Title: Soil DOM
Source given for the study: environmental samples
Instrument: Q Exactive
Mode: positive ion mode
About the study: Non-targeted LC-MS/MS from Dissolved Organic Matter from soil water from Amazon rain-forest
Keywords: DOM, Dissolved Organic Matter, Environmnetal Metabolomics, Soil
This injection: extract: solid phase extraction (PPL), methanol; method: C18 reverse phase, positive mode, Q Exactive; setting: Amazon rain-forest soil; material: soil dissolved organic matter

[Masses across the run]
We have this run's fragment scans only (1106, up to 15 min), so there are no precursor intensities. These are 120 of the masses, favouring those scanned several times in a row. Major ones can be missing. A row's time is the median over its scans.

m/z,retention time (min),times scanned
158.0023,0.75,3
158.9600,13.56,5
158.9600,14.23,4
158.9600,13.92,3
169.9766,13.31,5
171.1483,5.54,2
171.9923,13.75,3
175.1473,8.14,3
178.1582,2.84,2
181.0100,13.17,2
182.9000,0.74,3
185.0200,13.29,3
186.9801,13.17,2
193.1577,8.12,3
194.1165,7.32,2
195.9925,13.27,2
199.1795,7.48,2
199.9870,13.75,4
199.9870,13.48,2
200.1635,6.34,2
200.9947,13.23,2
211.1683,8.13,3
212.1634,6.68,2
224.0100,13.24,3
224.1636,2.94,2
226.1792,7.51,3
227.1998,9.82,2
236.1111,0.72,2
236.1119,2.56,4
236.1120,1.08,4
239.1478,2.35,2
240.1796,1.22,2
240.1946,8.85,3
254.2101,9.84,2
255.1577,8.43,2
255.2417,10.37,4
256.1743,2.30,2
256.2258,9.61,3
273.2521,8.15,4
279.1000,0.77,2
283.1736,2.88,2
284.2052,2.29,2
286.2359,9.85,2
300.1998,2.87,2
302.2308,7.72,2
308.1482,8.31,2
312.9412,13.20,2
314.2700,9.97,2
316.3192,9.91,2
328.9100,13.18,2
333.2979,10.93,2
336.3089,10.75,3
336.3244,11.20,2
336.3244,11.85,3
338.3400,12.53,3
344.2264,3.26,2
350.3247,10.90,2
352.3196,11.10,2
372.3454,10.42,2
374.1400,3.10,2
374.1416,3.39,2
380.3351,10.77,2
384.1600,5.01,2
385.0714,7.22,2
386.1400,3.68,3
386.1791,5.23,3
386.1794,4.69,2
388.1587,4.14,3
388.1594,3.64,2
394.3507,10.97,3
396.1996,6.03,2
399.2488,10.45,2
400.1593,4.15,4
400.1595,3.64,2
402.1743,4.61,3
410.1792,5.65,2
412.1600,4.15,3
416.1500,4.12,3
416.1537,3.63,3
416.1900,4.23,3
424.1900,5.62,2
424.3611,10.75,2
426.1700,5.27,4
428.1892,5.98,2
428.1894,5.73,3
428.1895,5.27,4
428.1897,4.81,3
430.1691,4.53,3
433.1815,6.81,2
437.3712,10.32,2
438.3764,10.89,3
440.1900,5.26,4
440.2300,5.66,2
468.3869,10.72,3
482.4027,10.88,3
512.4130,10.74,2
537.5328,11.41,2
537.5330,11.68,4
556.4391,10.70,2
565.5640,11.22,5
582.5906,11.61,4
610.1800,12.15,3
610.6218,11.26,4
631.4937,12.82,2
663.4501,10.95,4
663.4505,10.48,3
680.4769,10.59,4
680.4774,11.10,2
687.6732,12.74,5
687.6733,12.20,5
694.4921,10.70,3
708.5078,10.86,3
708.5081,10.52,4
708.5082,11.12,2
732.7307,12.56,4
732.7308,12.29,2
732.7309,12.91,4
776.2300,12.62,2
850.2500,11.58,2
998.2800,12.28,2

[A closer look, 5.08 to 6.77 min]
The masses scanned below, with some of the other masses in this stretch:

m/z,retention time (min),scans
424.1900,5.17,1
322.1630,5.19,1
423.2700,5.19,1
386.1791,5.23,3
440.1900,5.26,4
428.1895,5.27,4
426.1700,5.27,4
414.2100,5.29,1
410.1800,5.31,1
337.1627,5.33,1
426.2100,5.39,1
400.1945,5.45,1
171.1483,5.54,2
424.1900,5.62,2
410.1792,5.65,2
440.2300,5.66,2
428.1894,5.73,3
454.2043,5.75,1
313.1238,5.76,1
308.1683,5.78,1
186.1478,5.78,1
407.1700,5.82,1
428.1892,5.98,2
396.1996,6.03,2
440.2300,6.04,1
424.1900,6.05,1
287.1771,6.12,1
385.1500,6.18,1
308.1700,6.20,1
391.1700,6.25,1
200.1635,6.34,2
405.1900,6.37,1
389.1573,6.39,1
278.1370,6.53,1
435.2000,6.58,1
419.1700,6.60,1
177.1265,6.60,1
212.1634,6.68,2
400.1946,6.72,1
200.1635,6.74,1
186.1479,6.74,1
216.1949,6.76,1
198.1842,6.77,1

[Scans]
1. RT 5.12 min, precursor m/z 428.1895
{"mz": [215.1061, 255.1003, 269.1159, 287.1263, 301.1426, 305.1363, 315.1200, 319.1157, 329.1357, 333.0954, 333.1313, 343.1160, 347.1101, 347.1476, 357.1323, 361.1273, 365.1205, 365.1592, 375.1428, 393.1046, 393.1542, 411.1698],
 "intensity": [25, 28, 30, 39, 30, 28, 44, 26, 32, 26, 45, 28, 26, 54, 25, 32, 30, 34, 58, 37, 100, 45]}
Likely formula C20H26O9 ([M+NH4]+, ion C20H30NO9+).
Assigned peaks:
  375.1428 C20H23O7+ loss of 2 H2O + NH3
  365.1205 C18H21O8+
  361.1273 C19H21O7+
  357.1323 C20H21O6+
  347.1476 C19H23O6+
  347.1101 C18H19O7+
  343.1160 C19H19O6+
  333.1313 C18H21O6+
  333.0954 C17H17O7+
  319.1157 C17H19O6+
  305.1363 C17H21O5+ loss of C3H9NO4
  301.1426 C18H21O4+
  287.1263 C17H19O4+
  269.1159 C17H17O3+
  215.1061 C14H15O2+

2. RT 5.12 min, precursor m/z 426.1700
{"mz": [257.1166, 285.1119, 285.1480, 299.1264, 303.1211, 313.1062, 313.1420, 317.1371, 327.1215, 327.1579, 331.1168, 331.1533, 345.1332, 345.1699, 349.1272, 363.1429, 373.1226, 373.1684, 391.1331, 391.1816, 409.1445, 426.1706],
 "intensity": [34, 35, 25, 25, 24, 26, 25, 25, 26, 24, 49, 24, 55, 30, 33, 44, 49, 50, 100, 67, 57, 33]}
Mass differences fit NH3 to 409.1445, H2O + NH3 to 391.1331. Formula: undetermined. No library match.

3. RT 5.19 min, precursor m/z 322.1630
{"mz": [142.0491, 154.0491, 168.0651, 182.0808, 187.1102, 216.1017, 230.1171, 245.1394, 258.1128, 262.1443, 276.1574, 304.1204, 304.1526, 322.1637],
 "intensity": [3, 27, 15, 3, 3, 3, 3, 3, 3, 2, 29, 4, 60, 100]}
Likely formula C17H23NO5 ([M+H]+, ion C17H24NO5+).
Assigned peaks:
  322.1637 C17H24NO5+ precursor
  304.1526 C17H22NO4+ loss of H2O
  276.1574 C16H22NO3+ loss of CH2O2
  230.1171 C14H16NO2+ loss of C3H8O3
  216.1017 C13H14NO2+ loss of C4H10O3
  187.1102 C13H15O+ loss of C4H9NO4
  182.0808 C9H12NO3+ loss of C8H12O2
  168.0651 C8H10NO3+ loss of C9H14O2
  154.0491 C7H8NO3+ loss of C10H16O2
  142.0491 C6H8NO3+ loss of C11H16O2

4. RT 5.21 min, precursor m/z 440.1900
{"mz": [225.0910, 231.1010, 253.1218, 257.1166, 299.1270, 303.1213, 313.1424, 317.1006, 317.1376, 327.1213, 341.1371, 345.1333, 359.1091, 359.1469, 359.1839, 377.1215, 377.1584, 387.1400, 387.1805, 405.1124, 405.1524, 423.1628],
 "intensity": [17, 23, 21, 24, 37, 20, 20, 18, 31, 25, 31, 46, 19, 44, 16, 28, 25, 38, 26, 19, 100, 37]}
Likely formula C21H26O9 ([M+NH4]+, ion C21H30NO9+).
Assigned peaks:
  423.1628 C21H27O9+ loss of NH3
  405.1524 C21H25O8+ loss of H2O + NH3
  377.1584 C20H25O7+ loss of CH5NO2
  377.1215 C19H21O8+
  359.1469 C20H23O6+
  341.1371 C20H21O5+
  327.1213 C19H19O5+
  317.1376 C18H21O5+ loss of C3H9NO4
  313.1424 C19H21O4+
  303.1213 C17H19O5+ loss of C4H11NO4
  299.1270 C18H19O4+
  257.1166 C16H17O3+ loss of C5H13NO6
  231.1010 C14H15O3+
  225.0910 C15H13O2+

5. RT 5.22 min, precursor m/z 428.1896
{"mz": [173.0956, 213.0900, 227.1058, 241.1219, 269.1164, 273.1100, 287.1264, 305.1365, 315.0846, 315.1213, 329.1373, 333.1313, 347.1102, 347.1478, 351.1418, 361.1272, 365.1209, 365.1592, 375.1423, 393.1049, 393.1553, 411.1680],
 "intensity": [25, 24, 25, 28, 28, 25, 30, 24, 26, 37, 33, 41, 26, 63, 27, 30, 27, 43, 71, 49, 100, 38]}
Likely formula C20H26O9 ([M+NH4]+, ion C20H30NO9+).
Assigned peaks:
  375.1423 C20H23O7+ loss of 2 H2O + NH3
  365.1209 C18H21O8+
  361.1272 C19H21O7+
  351.1418 C18H23O7+ loss of C2H7NO2
  347.1478 C19H23O6+
  347.1102 C18H19O7+
  333.1313 C18H21O6+
  329.1373 C19H21O5+
  315.1213 C18H19O5+
  315.0846 C17H15O6+
  305.1365 C17H21O5+ loss of C3H9NO4
  287.1264 C17H19O4+
  269.1164 C17H17O3+
  227.1058 C15H15O2+
  213.0900 C14H13O2+
  173.0956 C12H13O+

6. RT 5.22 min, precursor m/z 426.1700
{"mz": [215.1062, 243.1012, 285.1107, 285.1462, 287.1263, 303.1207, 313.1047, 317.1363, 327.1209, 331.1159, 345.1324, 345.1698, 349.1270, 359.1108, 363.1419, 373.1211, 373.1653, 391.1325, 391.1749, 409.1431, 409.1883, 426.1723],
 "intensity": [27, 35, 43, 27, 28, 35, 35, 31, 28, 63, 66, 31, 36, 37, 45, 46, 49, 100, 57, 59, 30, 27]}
Mass differences fit NH3 to 409.1431, H2O + NH3 to 391.1325. Formula: undetermined. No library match.

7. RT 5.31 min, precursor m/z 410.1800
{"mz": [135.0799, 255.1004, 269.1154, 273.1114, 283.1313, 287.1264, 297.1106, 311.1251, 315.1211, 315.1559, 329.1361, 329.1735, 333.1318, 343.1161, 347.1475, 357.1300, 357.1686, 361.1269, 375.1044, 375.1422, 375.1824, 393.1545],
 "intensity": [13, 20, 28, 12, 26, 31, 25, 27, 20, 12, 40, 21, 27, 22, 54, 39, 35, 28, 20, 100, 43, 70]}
Likely formula C20H24O8 ([M+NH4]+, ion C20H28NO8+).
Assigned peaks:
  375.1422 C20H23O7+ loss of H2O + NH3
  361.1269 C19H21O7+
  347.1475 C19H23O6+ loss of CH5NO2
  343.1161 C19H19O6+
  333.1318 C18H21O6+ loss of C2H7NO2
  329.1361 C19H21O5+
  315.1211 C18H19O5+
  297.1106 C18H17O4+
  287.1264 C17H19O4+ loss of C3H9NO4
  283.1313 C18H19O3+
  273.1114 C16H17O4+ loss of C4H11NO4
  269.1154 C17H17O3+
  135.0799 C9H11O+

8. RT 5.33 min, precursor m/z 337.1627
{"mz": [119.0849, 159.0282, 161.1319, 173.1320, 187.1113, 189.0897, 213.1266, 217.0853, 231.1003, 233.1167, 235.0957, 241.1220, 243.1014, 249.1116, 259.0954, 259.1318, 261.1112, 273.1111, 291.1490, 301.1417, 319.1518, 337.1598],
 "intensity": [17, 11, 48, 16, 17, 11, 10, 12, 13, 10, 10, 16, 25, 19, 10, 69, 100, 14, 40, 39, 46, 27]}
[M+H]+ of C18H24O6. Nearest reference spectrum Dihydrotetrodecamycin, CC1OC(=O)C2=C1OC1C(O)C3(O)CCCCC3C(C)(C2=O)C1C; the fit is partial, so an isomer is as likely. Compound class: Organoheterocyclic compounds / Dihydrofurans.
Assigned peaks:
  337.1598 C18H25O6+ precursor
  319.1518 C18H23O5+ loss of H2O
  301.1417 C18H21O4+ loss of 2 H2O
  261.1112 C15H17O4+ loss of C3H8O2
  259.1318 C16H19O3+ loss of C2H6O3
  249.1116 C14H17O4+ loss of C4H8O2
  243.1014 C15H15O3+
  241.1220 C16H17O2+
  235.0957 C13H15O4+ loss of C5H10O2
  233.1167 C14H17O3+ loss of C4H8O3
  217.0853 C13H13O3+ loss of C5H12O3
  213.1266 C15H17O+ loss of C3H8O5
  187.1113 C13H15O+ loss of C5H10O5
  173.1320 C13H17+ loss of C5H8O6
  161.1319 C12H17+ loss of C6H8O6
  159.0282 C6H7O5+ loss of C12H18O
  119.0849 C9H11+

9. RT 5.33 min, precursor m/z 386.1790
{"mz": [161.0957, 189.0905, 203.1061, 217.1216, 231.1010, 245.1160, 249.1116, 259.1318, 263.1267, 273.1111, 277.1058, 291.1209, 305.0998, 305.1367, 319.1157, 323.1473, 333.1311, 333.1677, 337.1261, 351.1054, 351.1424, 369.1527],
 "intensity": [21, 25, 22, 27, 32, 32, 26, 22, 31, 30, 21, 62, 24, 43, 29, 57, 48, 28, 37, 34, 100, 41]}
Likely formula C18H24O8 ([M+NH4]+, ion C18H28NO8+).
Assigned peaks:
  369.1527 C18H25O8+ loss of NH3
  351.1424 C18H23O7+ loss of H2O + NH3
  337.1261 C17H21O7+
  333.1311 C18H21O6+ loss of 2 H2O + NH3
  323.1473 C17H23O6+ loss of CH5NO2
  319.1157 C17H19O6+
  305.1367 C17H21O5+
  305.0998 C16H17O6+
  291.1209 C16H19O5+
  277.1058 C15H17O5+
  273.1111 C16H17O4+
  263.1267 C15H19O4+ loss of C3H9NO4
  259.1318 C16H19O3+
  249.1116 C14H17O4+ loss of C4H11NO4
  245.1160 C15H17O3+
  217.1216 C14H17O2+ loss of C4H11NO6
  203.1061 C13H15O2+ loss of C5H13NO6
  189.0905 C12H13O2+ loss of C6H15NO6
  161.0957 C11H13O+

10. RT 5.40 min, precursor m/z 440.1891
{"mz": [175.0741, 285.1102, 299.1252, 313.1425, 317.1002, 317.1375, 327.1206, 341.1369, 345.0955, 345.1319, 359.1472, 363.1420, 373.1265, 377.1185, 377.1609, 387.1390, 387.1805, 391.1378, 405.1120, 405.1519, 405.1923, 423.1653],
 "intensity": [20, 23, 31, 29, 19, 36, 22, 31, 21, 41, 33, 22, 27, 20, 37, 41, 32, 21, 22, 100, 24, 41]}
Likely formula C21H26O9 ([M+NH4]+, ion C21H30NO9+).
Assigned peaks:
  405.1519 C21H25O8+ loss of H2O + NH3
  391.1378 C20H23O8+
  373.1265 C20H21O7+
  363.1420 C19H23O7+ loss of C2H7NO2
  359.1472 C20H23O6+
  345.1319 C19H21O6+
  345.0955 C18H17O7+
  341.1369 C20H21O5+
  327.1206 C19H19O5+
  317.1375 C18H21O5+ loss of C3H9NO4
  313.1425 C19H21O4+
  175.0741 C11H11O2+

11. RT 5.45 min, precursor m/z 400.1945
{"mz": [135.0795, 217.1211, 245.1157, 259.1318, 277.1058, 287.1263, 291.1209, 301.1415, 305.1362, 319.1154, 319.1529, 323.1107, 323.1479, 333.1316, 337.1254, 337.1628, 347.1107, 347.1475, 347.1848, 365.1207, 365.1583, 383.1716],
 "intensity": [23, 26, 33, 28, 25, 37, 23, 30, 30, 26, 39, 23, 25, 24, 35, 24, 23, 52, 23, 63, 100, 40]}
Likely formula C19H26O8 ([M+NH4]+, ion C19H30NO8+).
Assigned peaks:
  365.1583 C19H25O7+ loss of H2O + NH3
  347.1475 C19H23O6+ loss of 2 H2O + NH3
  337.1628 C18H25O6+ loss of CH5NO2
  333.1316 C18H21O6+
  323.1479 C17H23O6+ loss of C2H7NO2
  323.1107 C16H19O7+
  319.1529 C18H23O5+
  319.1154 C17H19O6+
  305.1362 C17H21O5+
  301.1415 C18H21O4+
  291.1209 C16H19O5+
  287.1263 C17H19O4+
  259.1318 C16H19O3+
  217.1211 C14H17O2+ loss of C5H13NO6
  135.0795 C9H11O+

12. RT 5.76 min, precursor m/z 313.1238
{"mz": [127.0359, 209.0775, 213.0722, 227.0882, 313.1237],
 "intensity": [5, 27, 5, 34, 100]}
Likely formula C13H22O7 ([M+Na]+, ion C13H22NaO7+).
Structure candidates for C13H22O7 [M+Na]+, most likely first:
  COC(=O)CC(C)OC(=O)CC(C)OC(=O)CC(C)O (13%)
  something else (87%)
Assigned peaks:
  313.1237 C13H22NaO7+ precursor
  227.0882 C9H16NaO5+ loss of C4H6O2
  213.0722 C8H14NaO5+ loss of C5H8O2
  209.0775 C9H14NaO4+ loss of C4H8O3
  127.0359 C4H8NaO3+ loss of C9H14O4

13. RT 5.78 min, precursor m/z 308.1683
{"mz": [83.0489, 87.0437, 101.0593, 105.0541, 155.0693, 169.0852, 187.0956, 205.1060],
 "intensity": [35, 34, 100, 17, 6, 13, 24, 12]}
Elutes with scan 12, and the two masses fit one molecule, C13H22O7, as [M+Na]+ there and [M+NH4]+ here. The ion is then C13H26NO7+.
Structure candidates for C13H22O7 [M+NH4]+, most likely first:
  COC(=O)CC(C)OC(=O)CC(C)OC(=O)CC(C)O (13%)
  3-[3-(4-hydroxybutanoyloxy)pentanoyloxy]butanoic acid, CCC(CC(=O)OC(C)CC(=O)O)OC(=O)CCCO (4%)
  something else (83%)
Assigned peaks:
  205.1060 C9H17O5+ loss of C4H9NO2
  187.0956 C9H15O4+ loss of C4H11NO3
  169.0852 C9H13O3+
  155.0693 C8H11O3+
  105.0541 C4H9O3+
  101.0593 C5H9O2+
  87.0437 C4H7O2+
  83.0489 C5H7O+

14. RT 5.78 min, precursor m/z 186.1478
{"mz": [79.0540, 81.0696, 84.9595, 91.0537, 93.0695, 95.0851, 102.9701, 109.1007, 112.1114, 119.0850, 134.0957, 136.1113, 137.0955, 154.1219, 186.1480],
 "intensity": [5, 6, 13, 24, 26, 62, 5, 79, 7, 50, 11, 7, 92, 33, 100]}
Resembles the [M+H]+ spectrum of gabapentin (NCC1(CC(=O)O)CCCCC1, m/z 172.1332); the precursor differs by +CH2. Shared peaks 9, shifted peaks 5. So [M+H]+ of C10H19NO2. The scaffold is a hypothesis.
Assigned peaks:
  186.1480 C10H20NO2+ precursor
  154.1219 C9H16NO+ loss of CH4O
  137.0955 C9H13O+
  136.1113 C9H14N+
  119.0850 C9H11+
  112.1114 C7H14N+ loss of C3H6O2
  109.1007 C8H13+ loss of C2H7NO2
  95.0851 C7H11+ loss of C3H9NO2
  93.0695 C7H9+
  91.0537 C7H7+
  81.0696 C6H9+ loss of C4H11NO2
  79.0540 C6H7+

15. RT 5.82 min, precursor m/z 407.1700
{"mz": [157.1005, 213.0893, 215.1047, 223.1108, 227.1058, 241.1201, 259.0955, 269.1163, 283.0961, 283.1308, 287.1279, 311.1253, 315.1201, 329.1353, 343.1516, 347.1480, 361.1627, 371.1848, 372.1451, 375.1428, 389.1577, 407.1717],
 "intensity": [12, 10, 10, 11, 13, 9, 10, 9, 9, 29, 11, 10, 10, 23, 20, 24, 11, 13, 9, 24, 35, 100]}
Likely formula C22H22N4O4 ([M+H]+, ion C22H23N4O4+).
Structure candidates for C22H22N4O4 [M+H]+, most likely first:
  CCc1cc(-c2n[nH]c(CCC(=O)O)c2-c2nc3ccccc3n2C)c(O)cc1O (48%)
  something else (52%)
Assigned peaks:
  407.1717 C22H23N4O4+ precursor
  389.1577 C22H21N4O3+ loss of H2O
  375.1428 C21H19N4O3+ loss of CH4O
  347.1480 C20H19N4O2+ loss of C2H4O2
  343.1516 C18H21N3O4+•
  329.1353 C17H19N3O4+•
  315.1201 C16H17N3O4+•
  311.1253 C17H17N3O3+•
  287.1279 C18H15N4+ loss of C4H8O4
  283.1308 C18H19O3+ loss of C4H4N4O
  283.0961 C17H15O4+ loss of C5H8N4
  269.1163 C17H17O3+ loss of C5H6N4O
  259.0955 C15H15O4+ loss of C7H8N4
  241.1201 C14H15N3O+•
  227.1058 C15H15O2+ loss of C7H8N4O2
  223.1108 C16H15O+ loss of C6H8N4O3
  215.1047 C12H13N3O+•
  213.0893 C14H13O2+ loss of C8H10N4O2
  157.1005 C12H13+

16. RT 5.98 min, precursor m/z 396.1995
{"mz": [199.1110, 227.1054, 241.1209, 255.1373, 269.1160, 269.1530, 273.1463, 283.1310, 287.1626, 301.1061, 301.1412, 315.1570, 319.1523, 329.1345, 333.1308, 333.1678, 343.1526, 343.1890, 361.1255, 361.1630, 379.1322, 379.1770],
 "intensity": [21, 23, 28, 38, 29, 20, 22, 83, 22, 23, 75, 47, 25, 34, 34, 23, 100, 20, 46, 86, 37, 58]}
Likely formula C20H26O7 ([M+NH4]+, ion C20H30NO7+).
Assigned peaks:
  361.1630 C20H25O6+ loss of H2O + NH3
  343.1526 C20H23O5+ loss of 2 H2O + NH3
  333.1678 C19H25O5+ loss of CH5NO2
  333.1308 C18H21O6+
  319.1523 C18H23O5+ loss of C2H7NO2
  315.1570 C19H23O4+
  301.1412 C18H21O4+
  301.1061 C17H17O5+
  287.1626 C18H23O3+ loss of C2H7NO4
  283.1310 C18H19O3+
  273.1463 C17H21O3+ loss of C3H9NO4
  269.1530 C18H21O2+
  269.1160 C17H17O3+
  255.1373 C17H19O2+
  199.1110 C14H15O+ loss of C6H15NO6

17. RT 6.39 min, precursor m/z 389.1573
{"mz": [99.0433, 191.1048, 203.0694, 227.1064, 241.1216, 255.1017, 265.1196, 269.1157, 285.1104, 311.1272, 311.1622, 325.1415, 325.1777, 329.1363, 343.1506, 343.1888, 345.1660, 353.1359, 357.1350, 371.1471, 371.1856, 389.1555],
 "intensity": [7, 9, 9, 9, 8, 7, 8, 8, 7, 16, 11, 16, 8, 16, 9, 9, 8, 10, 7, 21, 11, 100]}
Ion formula C21H25O7+; adduct and structure open.
Structure candidates for C21H24O7 [M+H]+, most likely first:
  11,12-Epoxypukalide, C=C(C)C1CCC23OC2C(CC2(C)OC2c2cc(C(=O)OC)c(o2)C1)OC3=O (19%)
  COC1=CC(=O)C2CC3OC(=O)CC4C(C)=C(OC)C(=O)C(C2(C)C1=O)C34C (6%)
  something else (75%)
Assigned peaks:
  389.1555 C21H25O7+ precursor
  371.1471 C21H23O6+ loss of H2O
  353.1359 C21H21O5+ loss of 2 H2O
  329.1363 C19H21O5+ loss of C2H4O2
  325.1415 C20H21O4+ loss of CH2O2 + H2O
  311.1622 C20H23O3+ loss of CH2O4
  311.1272 C19H19O4+ loss of C2H6O3
  285.1104 C17H17O4+ loss of C4H8O3
  269.1157 C17H17O3+ loss of C4H8O4
  241.1216 C16H17O2+ loss of C5H8O5
  227.1064 C15H15O2+ loss of C6H10O5
  203.0694 C12H11O3+ loss of C9H14O4
  99.0433 C5H7O2+

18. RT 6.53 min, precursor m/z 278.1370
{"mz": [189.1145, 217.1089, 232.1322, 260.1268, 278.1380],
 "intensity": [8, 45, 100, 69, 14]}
Likely formula C15H19NO4 ([M+H]+, ion C15H20NO4+).
Assigned peaks:
  278.1380 C15H20NO4+ precursor
  260.1268 C15H18NO3+ loss of H2O
  232.1322 C14H18NO2+ loss of CH2O2
  217.1089 C13H15NO2+•

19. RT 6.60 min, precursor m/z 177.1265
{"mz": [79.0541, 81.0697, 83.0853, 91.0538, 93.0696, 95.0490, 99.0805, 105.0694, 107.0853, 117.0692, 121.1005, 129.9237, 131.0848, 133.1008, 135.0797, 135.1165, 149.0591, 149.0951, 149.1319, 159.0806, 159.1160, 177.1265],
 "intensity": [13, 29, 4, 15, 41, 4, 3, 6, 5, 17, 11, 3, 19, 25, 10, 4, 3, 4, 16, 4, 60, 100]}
Ion formula C12H17O+; adduct and structure open.
Assigned peaks:
  177.1265 C12H17O+ precursor
  159.1160 C12H15+ loss of H2O
  149.1319 C11H17+ loss of CO
  149.0951 C10H13O+ loss of C2H4
  135.1165 C10H15+ loss of C2H2O
  135.0797 C9H11O+ loss of C3H6
  133.1008 C10H13+ loss of C2H4O
  131.0848 C10H11+ loss of C2H6O
  121.1005 C9H13+ loss of C3H4O
  117.0692 C9H9+ loss of C3H8O
  107.0853 C8H11+ loss of C4H6O
  105.0694 C8H9+ loss of C4H8O
  99.0805 C6H11O+ loss of C6H6
  95.0490 C6H7O+ loss of C6H10
  93.0696 C7H9+ loss of C5H8O
  91.0538 C7H7+ loss of C5H10O
  83.0853 C6H11+ loss of C6H6O
  81.0697 C6H9+ loss of C6H8O
  79.0541 C6H7+ loss of C6H10O

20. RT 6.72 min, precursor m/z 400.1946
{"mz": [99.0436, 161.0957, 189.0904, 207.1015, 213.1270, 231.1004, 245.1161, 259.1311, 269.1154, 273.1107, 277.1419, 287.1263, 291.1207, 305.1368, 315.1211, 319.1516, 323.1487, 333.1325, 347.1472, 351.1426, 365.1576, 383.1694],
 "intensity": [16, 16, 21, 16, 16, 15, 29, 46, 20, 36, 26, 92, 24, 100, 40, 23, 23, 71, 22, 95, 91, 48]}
Likely formula C19H26O8 ([M+NH4]+, ion C19H30NO8+).
Assigned peaks:
  383.1694 C19H27O8+ loss of NH3
  365.1576 C19H25O7+ loss of H2O + NH3
  351.1426 C18H23O7+
  347.1472 C19H23O6+ loss of 2 H2O + NH3
  333.1325 C18H21O6+
  319.1516 C18H23O5+
  315.1211 C18H19O5+
  305.1368 C17H21O5+
  291.1207 C16H19O5+
  287.1263 C17H19O4+
  277.1419 C16H21O4+ loss of C3H9NO4
  273.1107 C16H17O4+
  269.1154 C17H17O3+
  259.1311 C16H19O3+
  213.1270 C15H17O+
  207.1015 C12H15O3+ loss of C7H15NO5
  189.0904 C12H13O2+
  161.0957 C11H13O+
  99.0436 C5H7O2+

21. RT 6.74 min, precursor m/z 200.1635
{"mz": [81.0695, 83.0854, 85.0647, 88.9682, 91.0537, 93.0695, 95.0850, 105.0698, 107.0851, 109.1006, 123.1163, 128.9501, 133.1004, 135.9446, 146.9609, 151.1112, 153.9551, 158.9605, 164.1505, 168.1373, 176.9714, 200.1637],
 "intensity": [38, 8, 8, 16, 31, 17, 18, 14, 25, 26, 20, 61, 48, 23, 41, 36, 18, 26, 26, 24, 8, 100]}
Likely formula C11H21NO2 ([M+H]+, ion C11H22NO2+).
Assigned peaks:
  200.1637 C11H22NO2+ precursor
  168.1373 C10H18NO+ loss of CH4O
  151.1112 C10H15O+
  133.1004 C10H13+
  123.1163 C9H15+ loss of C2H7NO2
  109.1006 C8H13+ loss of C3H9NO2
  107.0851 C8H11+
  105.0698 C8H9+
  95.0850 C7H11+ loss of C4H11NO2
  93.0695 C7H9+
  91.0537 C7H7+
  85.0647 C5H9O+ loss of C6H13NO
  83.0854 C6H11+ loss of C5H11NO2
  81.0695 C6H9+ loss of C5H13NO2

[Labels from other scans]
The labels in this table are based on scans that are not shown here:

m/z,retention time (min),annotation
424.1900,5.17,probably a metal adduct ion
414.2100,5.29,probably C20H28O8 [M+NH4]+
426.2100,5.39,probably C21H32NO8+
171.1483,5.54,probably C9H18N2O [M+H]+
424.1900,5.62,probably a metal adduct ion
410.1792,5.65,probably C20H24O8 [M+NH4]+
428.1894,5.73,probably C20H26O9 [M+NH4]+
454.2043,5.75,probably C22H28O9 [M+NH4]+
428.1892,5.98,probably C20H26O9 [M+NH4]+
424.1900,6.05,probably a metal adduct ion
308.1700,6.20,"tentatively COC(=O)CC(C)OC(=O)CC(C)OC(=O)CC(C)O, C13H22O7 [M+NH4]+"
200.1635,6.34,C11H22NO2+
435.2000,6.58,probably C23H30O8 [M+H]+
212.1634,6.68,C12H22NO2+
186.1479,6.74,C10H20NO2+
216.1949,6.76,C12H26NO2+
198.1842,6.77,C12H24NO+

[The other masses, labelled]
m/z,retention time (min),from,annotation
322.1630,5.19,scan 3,probably C17H23NO5 [M+H]+
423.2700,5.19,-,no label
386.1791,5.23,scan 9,probably C18H24O8 [M+NH4]+
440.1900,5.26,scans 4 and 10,probably C21H26O9 [M+NH4]+
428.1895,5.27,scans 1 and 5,probably C20H26O9 [M+NH4]+
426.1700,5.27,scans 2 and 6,no label
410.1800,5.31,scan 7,probably C20H24O8 [M+NH4]+
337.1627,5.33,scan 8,"tentatively Dihydrotetrodecamycin or an isomer, C18H24O6 [M+H]+"
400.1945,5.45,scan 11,probably C19H26O8 [M+NH4]+
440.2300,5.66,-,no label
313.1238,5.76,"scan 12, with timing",probably [M+Na]+ of the molecule that gives 308.1683 (C13H22O7)
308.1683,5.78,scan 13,probably C13H22O7 [M+NH4]+
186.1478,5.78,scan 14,probably C10H19NO2 [M+H]+
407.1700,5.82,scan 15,probably C22H22N4O4 [M+H]+
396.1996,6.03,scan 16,probably C20H26O7 [M+NH4]+
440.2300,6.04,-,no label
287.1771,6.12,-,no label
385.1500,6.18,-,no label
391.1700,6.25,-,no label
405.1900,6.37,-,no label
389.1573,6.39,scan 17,C21H25O7+
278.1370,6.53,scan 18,probably C15H19NO4 [M+H]+
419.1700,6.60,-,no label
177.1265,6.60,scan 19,C12H17O+
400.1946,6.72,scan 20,probably C19H26O8 [M+NH4]+
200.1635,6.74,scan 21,probably C11H21NO2 [M+H]+

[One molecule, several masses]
- At 5.78 min, 2 masses probably come from one molecule, C13H22O7: 308.1683 [M+NH4]+ and 313.1238 [M+Na]+.